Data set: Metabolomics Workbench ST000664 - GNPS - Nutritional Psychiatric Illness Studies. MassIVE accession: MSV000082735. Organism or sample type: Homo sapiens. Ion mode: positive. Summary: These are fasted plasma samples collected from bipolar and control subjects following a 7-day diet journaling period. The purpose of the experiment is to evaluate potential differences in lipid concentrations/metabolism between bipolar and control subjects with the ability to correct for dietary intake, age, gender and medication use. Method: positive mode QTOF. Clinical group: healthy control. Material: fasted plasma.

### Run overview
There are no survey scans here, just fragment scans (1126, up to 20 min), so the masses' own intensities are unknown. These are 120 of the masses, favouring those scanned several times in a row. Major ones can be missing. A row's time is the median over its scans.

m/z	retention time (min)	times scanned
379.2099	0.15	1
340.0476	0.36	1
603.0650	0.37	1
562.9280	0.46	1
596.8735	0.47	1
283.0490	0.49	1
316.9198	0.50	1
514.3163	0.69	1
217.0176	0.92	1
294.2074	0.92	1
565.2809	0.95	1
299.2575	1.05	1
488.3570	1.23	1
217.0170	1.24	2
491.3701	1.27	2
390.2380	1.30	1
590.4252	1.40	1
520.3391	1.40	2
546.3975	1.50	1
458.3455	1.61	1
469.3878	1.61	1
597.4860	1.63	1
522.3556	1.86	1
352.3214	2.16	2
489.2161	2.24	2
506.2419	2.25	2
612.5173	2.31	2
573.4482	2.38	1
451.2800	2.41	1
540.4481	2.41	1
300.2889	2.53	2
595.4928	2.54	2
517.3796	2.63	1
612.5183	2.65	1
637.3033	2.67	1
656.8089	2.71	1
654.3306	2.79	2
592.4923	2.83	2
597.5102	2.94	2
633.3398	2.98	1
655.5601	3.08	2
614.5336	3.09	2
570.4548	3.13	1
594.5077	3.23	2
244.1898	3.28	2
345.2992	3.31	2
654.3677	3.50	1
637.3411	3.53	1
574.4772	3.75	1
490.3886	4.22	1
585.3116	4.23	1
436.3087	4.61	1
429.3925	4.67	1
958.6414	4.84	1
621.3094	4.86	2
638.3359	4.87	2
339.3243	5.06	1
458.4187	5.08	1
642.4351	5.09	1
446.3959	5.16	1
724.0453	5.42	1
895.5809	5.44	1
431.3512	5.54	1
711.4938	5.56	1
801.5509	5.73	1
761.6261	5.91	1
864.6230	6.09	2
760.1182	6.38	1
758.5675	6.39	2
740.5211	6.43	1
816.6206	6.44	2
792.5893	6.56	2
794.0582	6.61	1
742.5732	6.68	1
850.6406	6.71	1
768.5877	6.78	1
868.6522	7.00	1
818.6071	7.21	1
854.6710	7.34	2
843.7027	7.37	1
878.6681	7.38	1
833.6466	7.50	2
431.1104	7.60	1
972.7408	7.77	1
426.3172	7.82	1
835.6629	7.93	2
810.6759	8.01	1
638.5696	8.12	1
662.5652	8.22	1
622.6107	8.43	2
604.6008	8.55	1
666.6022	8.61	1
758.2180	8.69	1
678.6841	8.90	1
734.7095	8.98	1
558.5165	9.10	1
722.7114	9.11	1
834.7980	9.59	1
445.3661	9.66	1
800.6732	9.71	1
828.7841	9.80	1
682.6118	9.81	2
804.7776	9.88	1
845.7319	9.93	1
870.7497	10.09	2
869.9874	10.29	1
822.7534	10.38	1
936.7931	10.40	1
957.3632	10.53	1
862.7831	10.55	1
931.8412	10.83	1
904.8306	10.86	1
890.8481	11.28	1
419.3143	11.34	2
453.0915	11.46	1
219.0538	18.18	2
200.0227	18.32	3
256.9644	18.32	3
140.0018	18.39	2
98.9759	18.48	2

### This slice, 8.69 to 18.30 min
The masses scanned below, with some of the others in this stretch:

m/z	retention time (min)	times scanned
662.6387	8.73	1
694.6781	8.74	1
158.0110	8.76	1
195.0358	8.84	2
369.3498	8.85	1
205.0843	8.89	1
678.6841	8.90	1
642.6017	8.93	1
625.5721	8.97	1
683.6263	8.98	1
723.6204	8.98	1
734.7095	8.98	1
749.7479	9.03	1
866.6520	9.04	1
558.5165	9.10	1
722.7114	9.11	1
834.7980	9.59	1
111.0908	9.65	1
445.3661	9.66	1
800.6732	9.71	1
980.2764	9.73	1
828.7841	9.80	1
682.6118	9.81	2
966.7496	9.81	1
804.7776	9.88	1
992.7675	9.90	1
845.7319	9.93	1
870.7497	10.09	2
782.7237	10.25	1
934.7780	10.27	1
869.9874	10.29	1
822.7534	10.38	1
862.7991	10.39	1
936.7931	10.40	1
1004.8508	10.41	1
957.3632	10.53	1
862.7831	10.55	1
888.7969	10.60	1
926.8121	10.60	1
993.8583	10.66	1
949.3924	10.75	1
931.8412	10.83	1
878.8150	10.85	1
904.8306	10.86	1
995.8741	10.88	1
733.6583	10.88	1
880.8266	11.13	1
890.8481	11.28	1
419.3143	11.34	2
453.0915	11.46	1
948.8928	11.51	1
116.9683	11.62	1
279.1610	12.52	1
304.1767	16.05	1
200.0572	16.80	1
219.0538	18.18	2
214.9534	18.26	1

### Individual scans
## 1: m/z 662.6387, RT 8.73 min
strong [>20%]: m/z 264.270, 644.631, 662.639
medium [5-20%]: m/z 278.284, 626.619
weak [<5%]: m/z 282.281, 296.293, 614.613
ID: A weak lead: Cer 43:2;O2, C43H83NO3, [M+H]+. Confidence 0.59.
Assigned peaks: m/z 264.270 C18H34N+; m/z 278.284 C19H36N+; m/z 644.631 C43H82NO2+ loss of H2O; m/z 662.639 C43H84NO3+ (precursor)

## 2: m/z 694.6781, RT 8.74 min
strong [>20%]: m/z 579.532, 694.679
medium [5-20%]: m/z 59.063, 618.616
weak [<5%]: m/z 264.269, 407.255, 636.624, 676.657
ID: Likely inorganic or metal-containing ion. Confidence 0.80.

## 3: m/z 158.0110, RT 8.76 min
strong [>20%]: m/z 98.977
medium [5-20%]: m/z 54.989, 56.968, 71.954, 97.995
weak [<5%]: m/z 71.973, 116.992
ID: Likely inorganic or metal-containing ion. Confidence 0.80.

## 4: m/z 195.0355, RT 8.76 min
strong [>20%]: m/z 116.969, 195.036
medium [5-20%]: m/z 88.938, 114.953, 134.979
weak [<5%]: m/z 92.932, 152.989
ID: Likely inorganic or metal-containing ion. Confidence 0.80.

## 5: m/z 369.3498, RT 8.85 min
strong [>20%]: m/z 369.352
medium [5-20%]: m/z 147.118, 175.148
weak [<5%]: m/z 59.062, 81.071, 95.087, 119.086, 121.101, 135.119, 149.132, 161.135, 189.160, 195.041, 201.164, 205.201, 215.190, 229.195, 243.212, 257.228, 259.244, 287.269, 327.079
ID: Composition C27H45+; not identified further.

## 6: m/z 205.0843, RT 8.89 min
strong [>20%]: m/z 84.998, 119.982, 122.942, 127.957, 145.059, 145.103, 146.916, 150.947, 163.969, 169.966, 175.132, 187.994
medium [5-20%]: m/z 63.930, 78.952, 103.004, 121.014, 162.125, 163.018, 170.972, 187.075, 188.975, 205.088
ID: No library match. No confident formula. Losses from the precursor: H2O to 187.075.

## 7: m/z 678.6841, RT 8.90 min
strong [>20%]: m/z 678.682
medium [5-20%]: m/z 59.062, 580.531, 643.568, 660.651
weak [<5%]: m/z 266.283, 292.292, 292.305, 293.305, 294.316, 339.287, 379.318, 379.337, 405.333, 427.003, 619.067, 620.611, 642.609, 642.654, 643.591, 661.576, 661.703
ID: Likely inorganic or metal-containing ion. A better scan would help confirm this. Confidence 0.78.

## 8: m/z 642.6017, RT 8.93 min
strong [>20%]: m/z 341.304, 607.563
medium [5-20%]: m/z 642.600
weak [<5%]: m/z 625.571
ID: Ion formula probably C39H80NO5+.
Assigned peaks: m/z 341.304 C21H41O3+; m/z 607.563 C39H75O4+ loss of H2O + NH3; m/z 642.600 C39H80NO5+ (precursor)

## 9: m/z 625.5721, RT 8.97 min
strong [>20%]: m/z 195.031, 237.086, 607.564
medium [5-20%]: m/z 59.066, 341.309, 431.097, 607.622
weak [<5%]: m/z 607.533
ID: Likely formula C39H76O5 ([M+H]+, ion C39H77O5+). A better scan would help confirm this. Confidence 0.90.
Assigned peaks: m/z 607.564 C39H75O4+ loss of H2O

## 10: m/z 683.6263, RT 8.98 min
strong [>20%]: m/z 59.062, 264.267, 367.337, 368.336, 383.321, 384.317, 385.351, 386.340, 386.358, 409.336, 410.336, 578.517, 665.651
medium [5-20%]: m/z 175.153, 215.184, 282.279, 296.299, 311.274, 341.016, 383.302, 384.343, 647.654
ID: Composition C41H83N2O5+; not identified further. Another ion of the same compound would help confirm this.

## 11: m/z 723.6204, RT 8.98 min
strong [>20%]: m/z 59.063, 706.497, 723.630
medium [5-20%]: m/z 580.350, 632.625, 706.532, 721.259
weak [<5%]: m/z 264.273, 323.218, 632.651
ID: Ion formula probably C43H83N2O6+. Another ion of the same compound would help confirm this.

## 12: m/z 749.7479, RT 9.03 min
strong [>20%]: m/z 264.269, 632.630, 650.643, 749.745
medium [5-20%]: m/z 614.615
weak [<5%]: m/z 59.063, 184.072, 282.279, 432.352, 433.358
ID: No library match. Candidate ion formulas, none certain: C48H97N2O3+ 0.19.

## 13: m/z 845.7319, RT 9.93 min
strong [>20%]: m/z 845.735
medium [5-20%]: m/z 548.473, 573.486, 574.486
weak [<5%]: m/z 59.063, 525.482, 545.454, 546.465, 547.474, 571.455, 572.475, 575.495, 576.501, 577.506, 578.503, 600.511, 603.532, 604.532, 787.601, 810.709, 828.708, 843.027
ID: Ion formula probably C52H97N2O6+. Another ion of the same compound would help confirm this. Confidence 0.77.
Assigned peaks: m/z 525.482 C35H61N2O+; m/z 547.474 C35H63O4+; m/z 574.486 C36H64NO4+; m/z 575.495 C36H65NO4+•; m/z 576.501 C36H66NO4+; m/z 604.532 C38H70NO4+; m/z 828.708 C52H94NO6+ loss of NH3; m/z 845.735 C52H97N2O6+ (precursor)

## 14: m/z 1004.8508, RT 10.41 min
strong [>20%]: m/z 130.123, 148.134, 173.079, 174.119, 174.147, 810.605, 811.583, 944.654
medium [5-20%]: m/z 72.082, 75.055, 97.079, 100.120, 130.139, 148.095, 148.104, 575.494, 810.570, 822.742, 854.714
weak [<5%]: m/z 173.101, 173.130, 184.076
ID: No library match. No confident formula. Fragments with one fitting formula: 148.134 C7H18NO2+, 75.055 C2H7N2O+, 72.082 C4H10N+.

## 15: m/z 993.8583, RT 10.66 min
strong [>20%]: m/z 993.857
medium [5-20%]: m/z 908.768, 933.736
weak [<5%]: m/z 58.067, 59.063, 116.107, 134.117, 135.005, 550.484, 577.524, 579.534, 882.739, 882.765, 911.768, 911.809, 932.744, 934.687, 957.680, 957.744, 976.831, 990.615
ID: Ion formula probably C63H113N2O6+. Another ion of the same compound would help confirm this. Confidence 0.87.
Assigned peaks: m/z 116.107 C6H14NO+; m/z 134.117 C6H16NO2+; m/z 579.534 C37H71O4+; m/z 882.765 C60H100NO3+; m/z 908.768 C58H102NO6+ loss of C5H11N; m/z 911.809 C59H107O6+ loss of C4H6N2; m/z 976.831 C63H110NO6+ loss of NH3; m/z 993.857 C63H113N2O6+ (precursor)

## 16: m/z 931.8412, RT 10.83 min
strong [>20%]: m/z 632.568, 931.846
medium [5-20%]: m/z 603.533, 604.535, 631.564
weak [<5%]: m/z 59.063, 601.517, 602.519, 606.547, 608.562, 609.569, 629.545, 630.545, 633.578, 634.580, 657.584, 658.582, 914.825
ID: Ion formula probably C58H111N2O6+. Another ion of the same compound would help confirm this. Confidence 0.79.
Assigned peaks: m/z 602.519 C38H68NO4+; m/z 604.535 C38H70NO4+; m/z 630.545 C40H72NO4+; m/z 634.580 C40H76NO4+; m/z 914.825 C58H108NO6+ loss of NH3; m/z 931.846 C58H111N2O6+ (precursor)

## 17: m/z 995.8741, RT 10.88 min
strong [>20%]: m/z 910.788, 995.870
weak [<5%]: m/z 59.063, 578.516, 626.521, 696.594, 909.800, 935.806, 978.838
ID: Ion formula probably C63H115N2O6+. Another ion of the same compound would help confirm this. Confidence 0.81.
Assigned peaks: m/z 910.788 C58H104NO6+ loss of C5H11N; m/z 995.870 C63H115N2O6+ (precursor)

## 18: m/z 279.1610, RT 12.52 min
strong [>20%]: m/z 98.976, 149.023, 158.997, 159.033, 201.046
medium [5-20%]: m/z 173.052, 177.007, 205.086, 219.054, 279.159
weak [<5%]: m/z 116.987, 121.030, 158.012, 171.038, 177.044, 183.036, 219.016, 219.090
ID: Probably not a sample metabolite as such: calcium adduct ion, CaC13H28O2Na+. Confidence 0.75.

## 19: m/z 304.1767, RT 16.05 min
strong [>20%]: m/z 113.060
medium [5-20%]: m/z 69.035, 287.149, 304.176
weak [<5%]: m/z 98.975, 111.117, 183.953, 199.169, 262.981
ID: Likely C=C(C)C(=O)OCCOCCOCCOC(=O)C(=C)C (C14H22O6, [M+NH4]+). Confidence 0.79. Class: Carboxylic acids and derivatives.
Assigned peaks: m/z 113.060 C6H9O2+ from *CCOC(=O)C(=C)C; m/z 287.149 C14H23O6+ loss of NH3; m/z 304.176 C14H26NO6+ (precursor)
Ranked candidates for C14H22O6 [M+NH4]+: C=C(C)C(=O)OCCOCCOCCOC(=O)C(=C)C: 0.79; none of these: 0.21

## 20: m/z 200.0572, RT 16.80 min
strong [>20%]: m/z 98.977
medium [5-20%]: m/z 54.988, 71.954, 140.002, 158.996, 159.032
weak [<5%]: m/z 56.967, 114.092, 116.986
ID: Probably not a sample metabolite as such: calcium adduct ion, CaC7H14NO3+. Confidence 0.58.

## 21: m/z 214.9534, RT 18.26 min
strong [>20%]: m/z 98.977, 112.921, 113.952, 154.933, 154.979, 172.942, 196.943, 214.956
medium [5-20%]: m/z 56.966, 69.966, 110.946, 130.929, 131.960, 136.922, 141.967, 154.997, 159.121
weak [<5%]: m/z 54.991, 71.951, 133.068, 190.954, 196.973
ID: Likely inorganic or metal-containing ion. Confidence 0.80.

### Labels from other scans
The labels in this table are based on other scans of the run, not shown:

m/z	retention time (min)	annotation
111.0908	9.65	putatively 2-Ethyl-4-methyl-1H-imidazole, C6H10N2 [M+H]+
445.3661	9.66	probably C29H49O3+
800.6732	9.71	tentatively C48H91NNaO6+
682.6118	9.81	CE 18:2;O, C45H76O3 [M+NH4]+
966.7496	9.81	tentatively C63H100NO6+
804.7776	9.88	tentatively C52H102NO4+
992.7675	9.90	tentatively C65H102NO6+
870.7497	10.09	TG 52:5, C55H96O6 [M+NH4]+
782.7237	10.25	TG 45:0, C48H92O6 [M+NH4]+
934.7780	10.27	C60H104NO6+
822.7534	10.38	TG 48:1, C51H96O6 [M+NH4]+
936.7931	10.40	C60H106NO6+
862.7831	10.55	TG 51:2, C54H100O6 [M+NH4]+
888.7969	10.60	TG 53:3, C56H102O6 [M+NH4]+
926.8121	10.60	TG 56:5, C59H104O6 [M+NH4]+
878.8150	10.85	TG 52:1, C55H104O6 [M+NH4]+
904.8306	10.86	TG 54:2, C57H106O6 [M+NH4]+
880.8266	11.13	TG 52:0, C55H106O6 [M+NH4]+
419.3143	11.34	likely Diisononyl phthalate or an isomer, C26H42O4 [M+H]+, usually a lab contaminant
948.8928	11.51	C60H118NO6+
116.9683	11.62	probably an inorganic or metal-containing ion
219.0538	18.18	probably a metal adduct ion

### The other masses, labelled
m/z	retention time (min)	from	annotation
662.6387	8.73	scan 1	tentatively Cer 43:2;O2, C43H83NO3 [M+H]+
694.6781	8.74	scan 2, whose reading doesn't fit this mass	unknown
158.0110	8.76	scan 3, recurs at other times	probably an inorganic or metal-containing ion (perhaps background, or a peak's tail)
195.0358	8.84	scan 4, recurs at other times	probably an inorganic or metal-containing ion (perhaps background, or a peak's tail)
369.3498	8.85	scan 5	probably C27H45+
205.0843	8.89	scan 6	unknown
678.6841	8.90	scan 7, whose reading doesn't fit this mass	unknown
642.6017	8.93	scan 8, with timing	probably [M+NH4]+ of the molecule that gives 625.5721 (C39H76O5)
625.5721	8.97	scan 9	probably C39H76O5 [M+H]+
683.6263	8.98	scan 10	probably C41H83N2O5+
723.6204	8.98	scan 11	tentatively C43H83N2O6+
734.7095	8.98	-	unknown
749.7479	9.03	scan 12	unknown
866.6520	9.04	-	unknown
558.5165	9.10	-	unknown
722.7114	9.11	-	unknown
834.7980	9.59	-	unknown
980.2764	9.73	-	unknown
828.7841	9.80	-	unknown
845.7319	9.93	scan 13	tentatively C52H97N2O6+
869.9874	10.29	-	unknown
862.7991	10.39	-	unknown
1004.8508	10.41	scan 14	unknown
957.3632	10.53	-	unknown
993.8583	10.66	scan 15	tentatively C63H113N2O6+
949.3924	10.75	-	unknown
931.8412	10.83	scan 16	tentatively C58H111N2O6+
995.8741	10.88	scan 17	tentatively C63H115N2O6+
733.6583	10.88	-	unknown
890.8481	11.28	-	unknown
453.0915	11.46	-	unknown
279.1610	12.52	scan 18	probably a calcium adduct ion
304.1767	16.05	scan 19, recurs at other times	likely C=C(C)C(=O)OCCOCCOCCOC(=O)C(=C)C, C14H22O6 [M+NH4]+, usually a lab contaminant (perhaps background, or a peak's tail)
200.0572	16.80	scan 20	probably a calcium adduct ion
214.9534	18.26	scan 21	probably an inorganic or metal-containing ion

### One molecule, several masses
- At 8.97 min, 2 masses probably come from one molecule, C39H76O5: 625.5721 [M+H]+ and 642.6017 [M+NH4]+.